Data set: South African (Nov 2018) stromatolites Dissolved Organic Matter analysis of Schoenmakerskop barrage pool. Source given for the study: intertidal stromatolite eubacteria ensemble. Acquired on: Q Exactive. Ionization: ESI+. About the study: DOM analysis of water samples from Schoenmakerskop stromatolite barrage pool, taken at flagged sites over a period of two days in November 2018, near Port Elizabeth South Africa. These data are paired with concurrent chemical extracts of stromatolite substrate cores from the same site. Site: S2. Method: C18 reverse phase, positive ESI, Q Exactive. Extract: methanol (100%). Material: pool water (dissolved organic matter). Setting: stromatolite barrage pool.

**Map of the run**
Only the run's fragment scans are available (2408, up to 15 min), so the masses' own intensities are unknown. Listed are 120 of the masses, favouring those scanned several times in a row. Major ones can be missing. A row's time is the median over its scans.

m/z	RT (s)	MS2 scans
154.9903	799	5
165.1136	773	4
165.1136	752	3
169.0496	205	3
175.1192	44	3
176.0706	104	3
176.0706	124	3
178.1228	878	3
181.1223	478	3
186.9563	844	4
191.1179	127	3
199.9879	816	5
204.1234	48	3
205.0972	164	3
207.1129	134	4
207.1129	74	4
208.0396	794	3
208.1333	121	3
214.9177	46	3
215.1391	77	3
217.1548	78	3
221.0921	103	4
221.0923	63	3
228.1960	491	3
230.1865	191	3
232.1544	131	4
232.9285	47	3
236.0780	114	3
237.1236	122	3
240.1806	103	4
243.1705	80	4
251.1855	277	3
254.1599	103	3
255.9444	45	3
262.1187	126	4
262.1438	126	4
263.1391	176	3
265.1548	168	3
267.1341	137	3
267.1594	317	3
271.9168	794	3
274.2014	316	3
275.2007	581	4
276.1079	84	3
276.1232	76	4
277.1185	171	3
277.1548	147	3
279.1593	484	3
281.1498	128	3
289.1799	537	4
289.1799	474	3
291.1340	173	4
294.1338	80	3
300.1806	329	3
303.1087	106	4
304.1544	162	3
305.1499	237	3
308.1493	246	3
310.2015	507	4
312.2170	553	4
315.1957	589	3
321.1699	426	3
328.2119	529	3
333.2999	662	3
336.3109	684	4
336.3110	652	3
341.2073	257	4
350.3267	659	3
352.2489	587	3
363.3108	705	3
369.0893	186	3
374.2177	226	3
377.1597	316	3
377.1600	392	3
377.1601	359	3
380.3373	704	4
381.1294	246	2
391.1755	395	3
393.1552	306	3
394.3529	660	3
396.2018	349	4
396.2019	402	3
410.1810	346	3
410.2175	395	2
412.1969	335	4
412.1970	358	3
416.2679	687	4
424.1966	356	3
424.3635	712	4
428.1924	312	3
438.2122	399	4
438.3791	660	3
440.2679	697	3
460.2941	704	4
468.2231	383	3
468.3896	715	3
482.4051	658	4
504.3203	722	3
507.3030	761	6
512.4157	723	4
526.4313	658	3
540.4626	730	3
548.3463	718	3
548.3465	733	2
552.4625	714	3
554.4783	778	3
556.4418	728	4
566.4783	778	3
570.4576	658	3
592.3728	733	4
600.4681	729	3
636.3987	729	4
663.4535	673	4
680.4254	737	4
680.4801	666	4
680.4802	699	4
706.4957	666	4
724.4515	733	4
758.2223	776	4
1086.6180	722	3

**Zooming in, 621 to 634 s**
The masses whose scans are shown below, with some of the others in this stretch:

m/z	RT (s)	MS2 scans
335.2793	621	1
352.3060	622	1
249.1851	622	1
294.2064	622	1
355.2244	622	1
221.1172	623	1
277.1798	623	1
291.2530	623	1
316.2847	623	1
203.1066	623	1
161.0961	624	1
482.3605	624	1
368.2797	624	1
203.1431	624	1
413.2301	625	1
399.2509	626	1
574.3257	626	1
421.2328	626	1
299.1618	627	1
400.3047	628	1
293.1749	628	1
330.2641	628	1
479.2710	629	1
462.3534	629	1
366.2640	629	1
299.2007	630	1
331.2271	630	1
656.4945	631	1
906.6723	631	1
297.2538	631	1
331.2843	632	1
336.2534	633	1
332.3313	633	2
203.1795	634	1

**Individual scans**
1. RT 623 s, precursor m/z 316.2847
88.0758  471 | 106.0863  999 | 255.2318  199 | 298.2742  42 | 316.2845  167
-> Likely formula C18H37NO3 ([M+H]+, ion C18H38NO3+).
Peak assignments: 88.0758: C4H10NO+ | 106.0863: C4H12NO2+ | 255.2318: C16H31O2+ (C2H7NO lost) | 298.2742: C18H36NO2+ (H2O lost) | 316.2845: precursor

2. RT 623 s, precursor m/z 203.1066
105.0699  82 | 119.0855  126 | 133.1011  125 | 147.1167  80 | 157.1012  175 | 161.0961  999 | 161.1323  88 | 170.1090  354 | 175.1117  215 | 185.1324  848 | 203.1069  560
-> Ion formula C13H15O2+; adduct and structure open.
Peak assignments: 105.0699: C8H9+ (C5H6O2 lost) | 119.0855: C9H11+ (C4H4O2 lost) | 133.1011: C10H13+ (C3H2O2 lost) | 147.1167: C11H15+ (C2O2 lost) | 157.1012: C12H13+ (CH2O2 lost) | 161.0961: C11H13O+ (C2H2O lost) | 175.1117: C12H15O+ (CO lost) | 203.1069: precursor

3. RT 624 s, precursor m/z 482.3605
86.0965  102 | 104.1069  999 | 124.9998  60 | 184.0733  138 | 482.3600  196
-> Probably LPC O-16:0, C24H52NO6P, as [M+H]+.
Peak assignments: 86.0965: C5H12N+ | 104.1069: C5H14NO+ | 124.9998: C2H6O4P+ | 184.0733: C5H15NO4P+ | 482.3600: precursor

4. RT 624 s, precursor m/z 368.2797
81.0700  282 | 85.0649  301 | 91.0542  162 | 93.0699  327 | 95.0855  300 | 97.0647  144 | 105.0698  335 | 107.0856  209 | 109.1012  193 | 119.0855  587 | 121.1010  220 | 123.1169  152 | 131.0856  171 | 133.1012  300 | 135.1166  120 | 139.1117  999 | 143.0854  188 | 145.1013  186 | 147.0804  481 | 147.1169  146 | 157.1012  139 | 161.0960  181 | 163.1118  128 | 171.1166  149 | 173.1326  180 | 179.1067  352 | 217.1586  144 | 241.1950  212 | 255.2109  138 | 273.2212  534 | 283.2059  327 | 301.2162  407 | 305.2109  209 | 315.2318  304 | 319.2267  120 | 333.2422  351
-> Ion formula C21H38NO4+; adduct and structure open.
Peak assignments: 81.0700: C6H9+ | 85.0649: C5H9O+ | 91.0542: C7H7+ | 93.0699: C7H9+ | 95.0855: C7H11+ | 97.0647: C6H9O+ | 105.0698: C8H9+ | 107.0856: C8H11+ | 109.1012: C8H13+ | 119.0855: C9H11+ | 121.1010: C9H13+ | 123.1169: C9H15+ | 131.0856: C10H11+ | 133.1012: C10H13+ | 135.1166: C10H15+ | 139.1117: C9H15O+ | 143.0854: C11H11+ | 145.1013: C11H13+ | 147.0804: C10H11O+ | 147.1169: C11H15+ | 157.1012: C12H13+ | 161.0960: C11H13O+ | 163.1118: C11H15O+ | 171.1166: C13H15+ | 173.1326: C13H17+ | 179.1067: C11H15O2+ | 241.1950: C18H25+ | 255.2109: C19H27+ | 273.2212: C19H29O+ | 283.2059: C20H27O+ | 301.2162: C20H29O2+ | 305.2109: C19H29O3+ | 315.2318: C21H31O2+ (2 H2O + NH3 lost) | 319.2267: C20H31O3+ | 333.2422: C21H33O3+ (H2O + NH3 lost)

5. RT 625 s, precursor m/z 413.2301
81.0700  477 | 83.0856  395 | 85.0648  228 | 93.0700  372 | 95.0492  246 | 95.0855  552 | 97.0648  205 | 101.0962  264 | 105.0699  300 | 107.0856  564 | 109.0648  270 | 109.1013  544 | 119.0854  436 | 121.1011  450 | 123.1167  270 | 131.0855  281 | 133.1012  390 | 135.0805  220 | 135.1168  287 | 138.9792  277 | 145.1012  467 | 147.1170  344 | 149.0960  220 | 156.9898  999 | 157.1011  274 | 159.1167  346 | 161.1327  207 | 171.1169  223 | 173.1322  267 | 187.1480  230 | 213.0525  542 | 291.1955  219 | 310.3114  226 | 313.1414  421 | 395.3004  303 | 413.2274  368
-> Likely formula C18H37O8P ([M+H]+, ion C18H38O8P+). This scan alone may not settle the call.
Peak assignments: 81.0700: C6H9+ | 83.0856: C6H11+ | 85.0648: C5H9O+ | 93.0700: C7H9+ | 95.0492: C6H7O+ | 95.0855: C7H11+ | 97.0648: C6H9O+ | 101.0962: C6H13O+ | 105.0699: C8H9+ | 107.0856: C8H11+ | 109.0648: C7H9O+ | 109.1013: C8H13+ | 119.0854: C9H11+ | 121.1011: C9H13+ | 123.1167: C9H15+ | 131.0855: C10H11+ | 133.1012: C10H13+ | 135.0805: C9H11O+ | 135.1168: C10H15+ | 138.9792: C2H4O5P+ | 145.1012: C11H13+ | 147.1170: C11H15+ | 149.0960: C10H13O+ | 156.9898: C2H6O6P+ | 157.1011: C12H13+ | 159.1167: C12H15+ | 161.1327: C12H17+ | 171.1169: C13H15+ | 173.1322: C13H17+ | 187.1480: C14H19+ | 213.0525: C6H14O6P+ | 313.1414: C12H26O7P+ | 413.2274: precursor
Possible structures for C18H37O8P [M+H]+ (probability): CCCCOCCOP(=O)(OCCOCCCC)OCC(=O)OCCCC (in silico): 14% | not listed: 86%

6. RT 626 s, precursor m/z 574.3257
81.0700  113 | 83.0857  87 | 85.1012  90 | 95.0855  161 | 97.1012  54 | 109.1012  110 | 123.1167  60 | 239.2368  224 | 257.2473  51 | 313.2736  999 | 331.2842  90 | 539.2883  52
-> A weak lead: SQMG 16:0, C25H48O11S, [M+NH4]+.
Peak assignments: 81.0700: C6H9+ | 83.0857: C6H11+ | 85.1012: C6H13+ | 95.0855: C7H11+ | 97.1012: C7H13+ | 109.1012: C8H13+ | 123.1167: C9H15+ | 239.2368: C16H31O+ | 257.2473: C16H33O2+ | 313.2736: C19H37O3+ | 331.2842: C19H39O4+ | 539.2883: C25H47O10S+ (H2O + NH3 lost)

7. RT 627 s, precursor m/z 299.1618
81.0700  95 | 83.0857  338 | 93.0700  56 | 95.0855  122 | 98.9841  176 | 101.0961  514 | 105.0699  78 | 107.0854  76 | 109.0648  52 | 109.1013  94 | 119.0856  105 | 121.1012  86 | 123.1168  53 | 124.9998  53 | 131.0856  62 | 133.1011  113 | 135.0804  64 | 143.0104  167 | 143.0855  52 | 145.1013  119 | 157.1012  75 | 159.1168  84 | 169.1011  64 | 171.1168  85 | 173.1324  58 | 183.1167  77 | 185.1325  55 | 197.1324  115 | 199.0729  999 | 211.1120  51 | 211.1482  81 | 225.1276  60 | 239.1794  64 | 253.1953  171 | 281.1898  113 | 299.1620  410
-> [M+H]+ of C12H27O6P; probably Bis(2-butoxyethyl) hydrogen phosphate, CCCCOCCOP(=O)(O)OCCOCCCC or a near isomer. Class: Organic phosphoric acids and derivatives.
Peak assignments: 81.0700: C6H9+ | 83.0857: C6H11+ | 93.0700: C7H9+ | 95.0855: C7H11+ | 98.9841: H4O4P+ | 101.0961: C6H13O+ | 105.0699: C8H9+ | 107.0854: C8H11+ | 109.0648: C7H9O+ | 109.1013: C8H13+ | 119.0856: C9H11+ | 121.1012: C9H13+ | 123.1168: C9H15+ | 124.9998: C2H6O4P+ | 131.0856: C10H11+ | 133.1011: C10H13+ | 135.0804: C9H11O+ | 143.0104: C2H8O5P+ | 143.0855: C11H11+ | 145.1013: C11H13+ | 157.1012: C12H13+ | 159.1168: C12H15+ | 199.0729: C6H16O5P+ | 299.1620: precursor
Possible structures for C12H27O6P [M+H]+ (probability): Bis(2-butoxyethyl) hydrogen phosphate, CCCCOCCOP(=O)(O)OCCOCCCC: 31% | not listed: 69%

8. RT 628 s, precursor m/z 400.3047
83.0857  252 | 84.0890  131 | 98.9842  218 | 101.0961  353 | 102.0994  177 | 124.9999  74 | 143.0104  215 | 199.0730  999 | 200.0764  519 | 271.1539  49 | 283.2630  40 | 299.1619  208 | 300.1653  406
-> Best ion formula, uncertain: C22H42NO5+. This scan alone may not settle the call. Much of the strong signal is not assigned to this ion.

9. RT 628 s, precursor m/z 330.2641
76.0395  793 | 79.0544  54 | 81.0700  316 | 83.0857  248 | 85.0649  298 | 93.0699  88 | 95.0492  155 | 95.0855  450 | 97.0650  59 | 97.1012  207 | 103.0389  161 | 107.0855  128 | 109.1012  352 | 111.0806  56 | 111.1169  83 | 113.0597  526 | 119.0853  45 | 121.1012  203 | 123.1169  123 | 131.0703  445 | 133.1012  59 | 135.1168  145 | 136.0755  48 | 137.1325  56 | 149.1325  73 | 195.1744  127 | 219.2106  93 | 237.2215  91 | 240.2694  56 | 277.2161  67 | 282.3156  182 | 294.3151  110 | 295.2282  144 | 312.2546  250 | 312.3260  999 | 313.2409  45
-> Ion formula C18H36NO4+; adduct and structure open.
Peak assignments: 76.0395: C2H6NO2+ | 79.0544: C6H7+ | 81.0700: C6H9+ | 83.0857: C6H11+ | 85.0649: C5H9O+ | 93.0699: C7H9+ | 95.0492: C6H7O+ | 95.0855: C7H11+ | 97.0650: C6H9O+ | 97.1012: C7H13+ | 103.0389: C4H7O3+ | 107.0855: C8H11+ | 109.1012: C8H13+ | 111.0806: C7H11O+ | 111.1169: C8H15+ | 113.0597: C6H9O2+ | 119.0853: C9H11+ | 121.1012: C9H13+ | 123.1169: C9H15+ | 131.0703: C6H11O3+ | 133.1012: C10H13+ | 135.1168: C10H15+ | 136.0755: C8H10NO+ | 137.1325: C10H17+ | 149.1325: C11H17+ | 195.1744: C13H23O+ | 219.2106: C16H27+ | 237.2215: C16H29O+ (C2H7NO3 lost) | 240.2694: C16H34N+ (C2H2O4 lost) | 277.2161: C18H29O2+ (2 H2O + NH3 lost)

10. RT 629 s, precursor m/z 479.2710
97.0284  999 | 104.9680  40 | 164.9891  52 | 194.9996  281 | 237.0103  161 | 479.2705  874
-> Fragments with one fitting formula: 97.0284 C5H5O2+. Candidate ion formulas, none certain: C20H39N4O9+ 0.17. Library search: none.

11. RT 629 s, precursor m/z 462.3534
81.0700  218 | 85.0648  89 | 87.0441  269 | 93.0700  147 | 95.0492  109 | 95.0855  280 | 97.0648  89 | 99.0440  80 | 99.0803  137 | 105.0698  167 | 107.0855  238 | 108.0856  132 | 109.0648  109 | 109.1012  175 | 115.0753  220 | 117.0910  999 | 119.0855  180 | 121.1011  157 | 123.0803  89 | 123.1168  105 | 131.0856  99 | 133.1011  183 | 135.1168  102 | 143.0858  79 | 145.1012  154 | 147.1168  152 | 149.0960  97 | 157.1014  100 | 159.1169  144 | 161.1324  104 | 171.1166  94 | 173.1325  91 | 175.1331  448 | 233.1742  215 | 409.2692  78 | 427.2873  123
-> Fragments with one fitting formula: 173.1325 C13H17+, 171.1166 C13H15+, 161.1324 C12H17+, 159.1169 C12H15+, 157.1014 C12H13+, 149.0960 C10H13O+, 147.1168 C11H15+, 145.1012 C11H13+, 143.0858 C11H11+, 135.1168 C10H15+, 133.1011 C10H13+, 131.0856 C10H11+, 123.1168 C9H15+, 123.0803 C8H11O+, 121.1011 C9H13+, 119.0855 C9H11+, 117.0910 C6H13O2+, 115.0753 C6H11O2+, 109.1012 C8H13+, 109.0648 C7H9O+, 107.0855 C8H11+, 105.0698 C8H9+, 99.0803 C6H11O+, 99.0440 C5H7O2+, 97.0648 C6H9O+, 95.0855 C7H11+, 95.0492 C6H7O+, 93.0700 C7H9+, 87.0441 C4H7O2+, 85.0648 C5H9O+, 81.0700 C6H9+. Candidate ion formulas, none certain: C23H48N3O6+ 0.08. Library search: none.

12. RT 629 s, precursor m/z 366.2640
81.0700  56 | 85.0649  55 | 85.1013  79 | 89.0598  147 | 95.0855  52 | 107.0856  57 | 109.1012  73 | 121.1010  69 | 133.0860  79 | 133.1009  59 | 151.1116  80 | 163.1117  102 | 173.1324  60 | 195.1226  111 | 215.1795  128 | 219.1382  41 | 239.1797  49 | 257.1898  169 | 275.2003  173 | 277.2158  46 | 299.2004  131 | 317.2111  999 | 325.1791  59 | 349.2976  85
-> Likely formula C21H32O4 ([M+NH4]+, ion C21H36NO4+).
Peak assignments: 81.0700: C6H9+ | 85.0649: C5H9O+ | 85.1013: C6H13+ | 95.0855: C7H11+ | 107.0856: C8H11+ | 109.1012: C8H13+ | 121.1010: C9H13+ | 133.1009: C10H13+ | 151.1116: C10H15O+ | 163.1117: C11H15O+ | 173.1324: C13H17+ | 215.1795: C16H23+ | 219.1382: C14H19O2+ | 239.1797: C18H23+ | 257.1898: C18H25O+ | 275.2003: C18H27O2+ (C3H9NO2 lost) | 277.2158: C18H29O2+ (C3H7NO2 lost) | 299.2004: C20H27O2+ | 317.2111: C20H29O3+

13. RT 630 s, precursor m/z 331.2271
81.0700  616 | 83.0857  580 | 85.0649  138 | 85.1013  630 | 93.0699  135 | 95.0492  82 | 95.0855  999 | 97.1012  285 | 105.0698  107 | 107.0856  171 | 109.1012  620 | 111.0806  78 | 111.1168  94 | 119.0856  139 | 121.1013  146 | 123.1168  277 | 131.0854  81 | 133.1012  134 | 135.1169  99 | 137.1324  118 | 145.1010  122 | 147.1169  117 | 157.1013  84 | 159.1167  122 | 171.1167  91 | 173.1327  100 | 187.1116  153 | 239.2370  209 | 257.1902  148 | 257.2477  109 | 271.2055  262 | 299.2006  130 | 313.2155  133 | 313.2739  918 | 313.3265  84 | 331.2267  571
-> Elutes with scan 12, and together they fit one molecule, C21H32O4, as [M+NH4]+ there and [M+H-H2O]+ here. The ion is then C21H31O3+.
Peak assignments: 81.0700: C6H9+ | 83.0857: C6H11+ | 85.0649: C5H9O+ | 85.1013: C6H13+ | 93.0699: C7H9+ | 95.0492: C6H7O+ | 95.0855: C7H11+ | 97.1012: C7H13+ | 105.0698: C8H9+ | 107.0856: C8H11+ | 109.1012: C8H13+ | 111.0806: C7H11O+ | 111.1168: C8H15+ | 119.0856: C9H11+ | 121.1013: C9H13+ | 123.1168: C9H15+ | 131.0854: C10H11+ | 133.1012: C10H13+ | 135.1169: C10H15+ | 137.1324: C10H17+ | 145.1010: C11H13+ | 147.1169: C11H15+ | 157.1013: C12H13+ | 159.1167: C12H15+ | 171.1167: C13H15+ | 173.1327: C13H17+ | 187.1116: C13H15O+ | 257.1902: C18H25O+ (C3H6O2 lost) | 271.2055: C19H27O+ (C2H4O2 lost) | 299.2006: C20H27O2+ (CH4O lost) | 313.2155: C21H29O2+ (H2O lost) | 331.2267: precursor

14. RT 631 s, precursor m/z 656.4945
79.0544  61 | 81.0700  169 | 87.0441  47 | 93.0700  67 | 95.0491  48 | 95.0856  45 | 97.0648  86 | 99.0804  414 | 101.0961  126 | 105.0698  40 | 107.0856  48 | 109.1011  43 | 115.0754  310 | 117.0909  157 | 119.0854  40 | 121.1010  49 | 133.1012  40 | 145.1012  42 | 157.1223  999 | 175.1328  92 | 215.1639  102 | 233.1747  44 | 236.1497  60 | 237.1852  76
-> Likely formula C33H66O11 ([M+NH4]+, ion C33H70NO11+).
Peak assignments: 79.0544: C6H7+ | 81.0700: C6H9+ | 87.0441: C4H7O2+ | 93.0700: C7H9+ | 95.0491: C6H7O+ | 95.0856: C7H11+ | 97.0648: C6H9O+ | 99.0804: C6H11O+ | 101.0961: C6H13O+ | 105.0698: C8H9+ | 107.0856: C8H11+ | 109.1011: C8H13+ | 115.0754: C6H11O2+ | 117.0909: C6H13O2+ | 119.0854: C9H11+ | 121.1010: C9H13+ | 133.1012: C10H13+ | 145.1012: C11H13+ | 157.1223: C9H17O2+ | 175.1328: C9H19O3+ | 215.1639: C12H23O3+ | 233.1747: C12H25O4+ | 236.1497: C10H22NO5+ | 237.1852: C15H25O2+
Possible structures for C33H66O11 [M+NH4]+ (probability): C=CCOCC(C)OCC(C)OCC(C)OCC(C)OCC(C)OCC(C)OCC(C)OCC(C)OCC(C)OCC(C)O (in silico): 7% | C=CCOC(C)COC(C)COC(C)COC(C)COC(C)COC(C)COC(C)COC(C)COC(C)COC(C)CO (in silico): 4% | not listed: 89%

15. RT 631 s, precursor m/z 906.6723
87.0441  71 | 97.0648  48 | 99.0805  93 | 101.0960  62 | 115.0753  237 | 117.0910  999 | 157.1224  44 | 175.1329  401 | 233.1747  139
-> [M+NH4]+ of C45H92O16, probably CC(O)COC(C)COC(C)COC(C)COC(C)COC(C)COC(C)COC(C)COC(C)COC(C)COC(C)COC(C)COC(C)COC(C)COC(C)CO.
Peak assignments: 87.0441: C4H7O2+ | 97.0648: C6H9O+ | 99.0805: C6H11O+ | 101.0960: C6H13O+ | 115.0753: C6H11O2+ | 117.0910: C6H13O2+ | 157.1224: C9H17O2+ | 175.1329: C9H19O3+ | 233.1747: C12H25O4+
Possible structures for C45H92O16 [M+NH4]+ (probability): CC(O)COC(C)COC(C)COC(C)COC(C)COC(C)COC(C)COC(C)COC(C)COC(C)COC(C)COC(C)COC(C)COC(C)COC(C)CO: 77% | not listed: 23%

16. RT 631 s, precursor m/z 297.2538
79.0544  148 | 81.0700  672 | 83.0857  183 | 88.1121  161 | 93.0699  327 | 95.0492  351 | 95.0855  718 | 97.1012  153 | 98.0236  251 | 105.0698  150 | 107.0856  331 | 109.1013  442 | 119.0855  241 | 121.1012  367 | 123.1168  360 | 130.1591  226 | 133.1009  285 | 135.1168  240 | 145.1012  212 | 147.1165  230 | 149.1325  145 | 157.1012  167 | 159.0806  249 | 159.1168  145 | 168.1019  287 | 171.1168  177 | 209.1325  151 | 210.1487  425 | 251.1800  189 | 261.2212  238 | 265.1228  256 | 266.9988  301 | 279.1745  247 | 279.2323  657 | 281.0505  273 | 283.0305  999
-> Fragments with one fitting formula: 168.1019 C9H14NO2+, 149.1325 C11H17+, 147.1165 C11H15+, 135.1168 C10H15+, 133.1009 C10H13+, 130.1591 C8H20N+, 123.1168 C9H15+, 121.1012 C9H13+, 119.0855 C9H11+, 109.1013 C8H13+, 107.0856 C8H11+, 105.0698 C8H9+, 98.0236 C4H4NO2+, 97.1012 C7H13+, 95.0855 C7H11+, 95.0492 C6H7O+, 93.0699 C7H9+, 88.1121 C5H14N+, 83.0857 C6H11+, 81.0700 C6H9+, 79.0544 C6H7+. No confident formula. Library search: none.

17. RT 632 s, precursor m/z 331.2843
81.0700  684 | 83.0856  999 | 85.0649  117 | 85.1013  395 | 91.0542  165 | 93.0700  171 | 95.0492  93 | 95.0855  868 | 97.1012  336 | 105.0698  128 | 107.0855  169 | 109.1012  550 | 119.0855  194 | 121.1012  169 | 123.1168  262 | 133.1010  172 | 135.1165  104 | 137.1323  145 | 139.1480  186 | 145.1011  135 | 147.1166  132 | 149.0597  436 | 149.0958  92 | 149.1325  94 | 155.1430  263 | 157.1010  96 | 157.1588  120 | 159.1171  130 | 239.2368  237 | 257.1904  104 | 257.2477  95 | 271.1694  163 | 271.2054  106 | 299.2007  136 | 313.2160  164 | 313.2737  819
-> A weak lead: MG 16:0, C19H38O4, [M+H]+.
Peak assignments: 81.0700: C6H9+ | 83.0856: C6H11+ | 85.0649: C5H9O+ | 85.1013: C6H13+ | 91.0542: C7H7+ | 93.0700: C7H9+ | 95.0492: C6H7O+ | 95.0855: C7H11+ | 97.1012: C7H13+ | 105.0698: C8H9+ | 107.0855: C8H11+ | 109.1012: C8H13+ | 119.0855: C9H11+ | 121.1012: C9H13+ | 123.1168: C9H15+ | 133.1010: C10H13+ | 135.1165: C10H15+ | 137.1323: C10H17+ | 139.1480: C10H19+ | 145.1011: C11H13+ | 147.1166: C11H15+ | 149.0958: C10H13O+ | 149.1325: C11H17+ | 155.1430: C10H19O+ | 157.1588: C10H21O+ | 159.1171: C12H15+ | 239.2368: C16H31O+ (C3H8O3 lost) | 257.2477: C16H33O2+ (C3H6O2 lost) | 313.2737: C19H37O3+ (H2O lost)

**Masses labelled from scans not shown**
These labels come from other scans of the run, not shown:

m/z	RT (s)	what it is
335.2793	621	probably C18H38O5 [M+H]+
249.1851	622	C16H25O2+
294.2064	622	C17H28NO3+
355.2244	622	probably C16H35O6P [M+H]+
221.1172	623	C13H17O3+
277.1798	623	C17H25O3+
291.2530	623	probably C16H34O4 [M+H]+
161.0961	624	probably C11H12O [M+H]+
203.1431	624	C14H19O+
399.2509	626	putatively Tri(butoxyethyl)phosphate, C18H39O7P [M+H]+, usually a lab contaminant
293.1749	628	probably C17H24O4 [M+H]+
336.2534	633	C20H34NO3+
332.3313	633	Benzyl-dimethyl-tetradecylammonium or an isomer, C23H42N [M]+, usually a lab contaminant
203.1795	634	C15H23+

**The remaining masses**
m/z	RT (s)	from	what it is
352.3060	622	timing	probably [M+NH4]+ of the molecule that gives 335.2793 (C18H38O5)
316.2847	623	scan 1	probably C18H37NO3 [M+H]+
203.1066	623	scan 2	C13H15O2+
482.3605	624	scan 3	likely LPC O-16:0, C24H52NO6P [M+H]+
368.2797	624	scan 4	C21H38NO4+
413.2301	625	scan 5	probably C18H37O8P [M+H]+
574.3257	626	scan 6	tentatively SQMG 16:0, C25H48O11S [M+NH4]+
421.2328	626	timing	probably [M+Na]+ of the molecule that gives 399.2509 (putatively Tri(butoxyethyl)phosphate), usually a lab contaminant
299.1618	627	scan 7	likely Bis(2-butoxyethyl) hydrogen phosphate or an isomer, C12H27O6P [M+H]+, usually a lab contaminant
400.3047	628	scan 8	tentatively C22H42NO5+ (the spectrum may be mixed)
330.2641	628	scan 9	C18H36NO4+
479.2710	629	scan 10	unknown
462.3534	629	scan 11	unknown
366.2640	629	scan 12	probably C21H32O4 [M+NH4]+
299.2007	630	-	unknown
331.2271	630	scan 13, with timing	probably [M+H-H2O]+ of the molecule that gives 366.2640 (C21H32O4)
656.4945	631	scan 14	probably C33H66O11 [M+NH4]+
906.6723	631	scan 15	likely CC(O)COC(C)COC(C)COC(C)COC(C)COC(C)COC(C)COC(C)COC(C)COC(C)COC(C)COC(C)COC(C)COC(C)COC(C)CO, C45H92O16 [M+NH4]+, usually a lab contaminant
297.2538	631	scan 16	unknown
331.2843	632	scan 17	tentatively MG 16:0, C19H38O4 [M+H]+

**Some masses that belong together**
- At 621 s, 2 masses probably come from one molecule, C18H38O5: 335.2793 [M+H]+ and 352.3060 [M+NH4]+.
- At 626 s, 2 masses probably come from one molecule, putatively Tri(butoxyethyl)phosphate (C18H39O7P), usually a lab contaminant: 399.2509 [M+H]+ and 421.2328 [M+Na]+.
- At 629 s, 2 masses probably come from one molecule, C21H32O4: 366.2640 [M+NH4]+ and 331.2271 [M+H-H2O]+.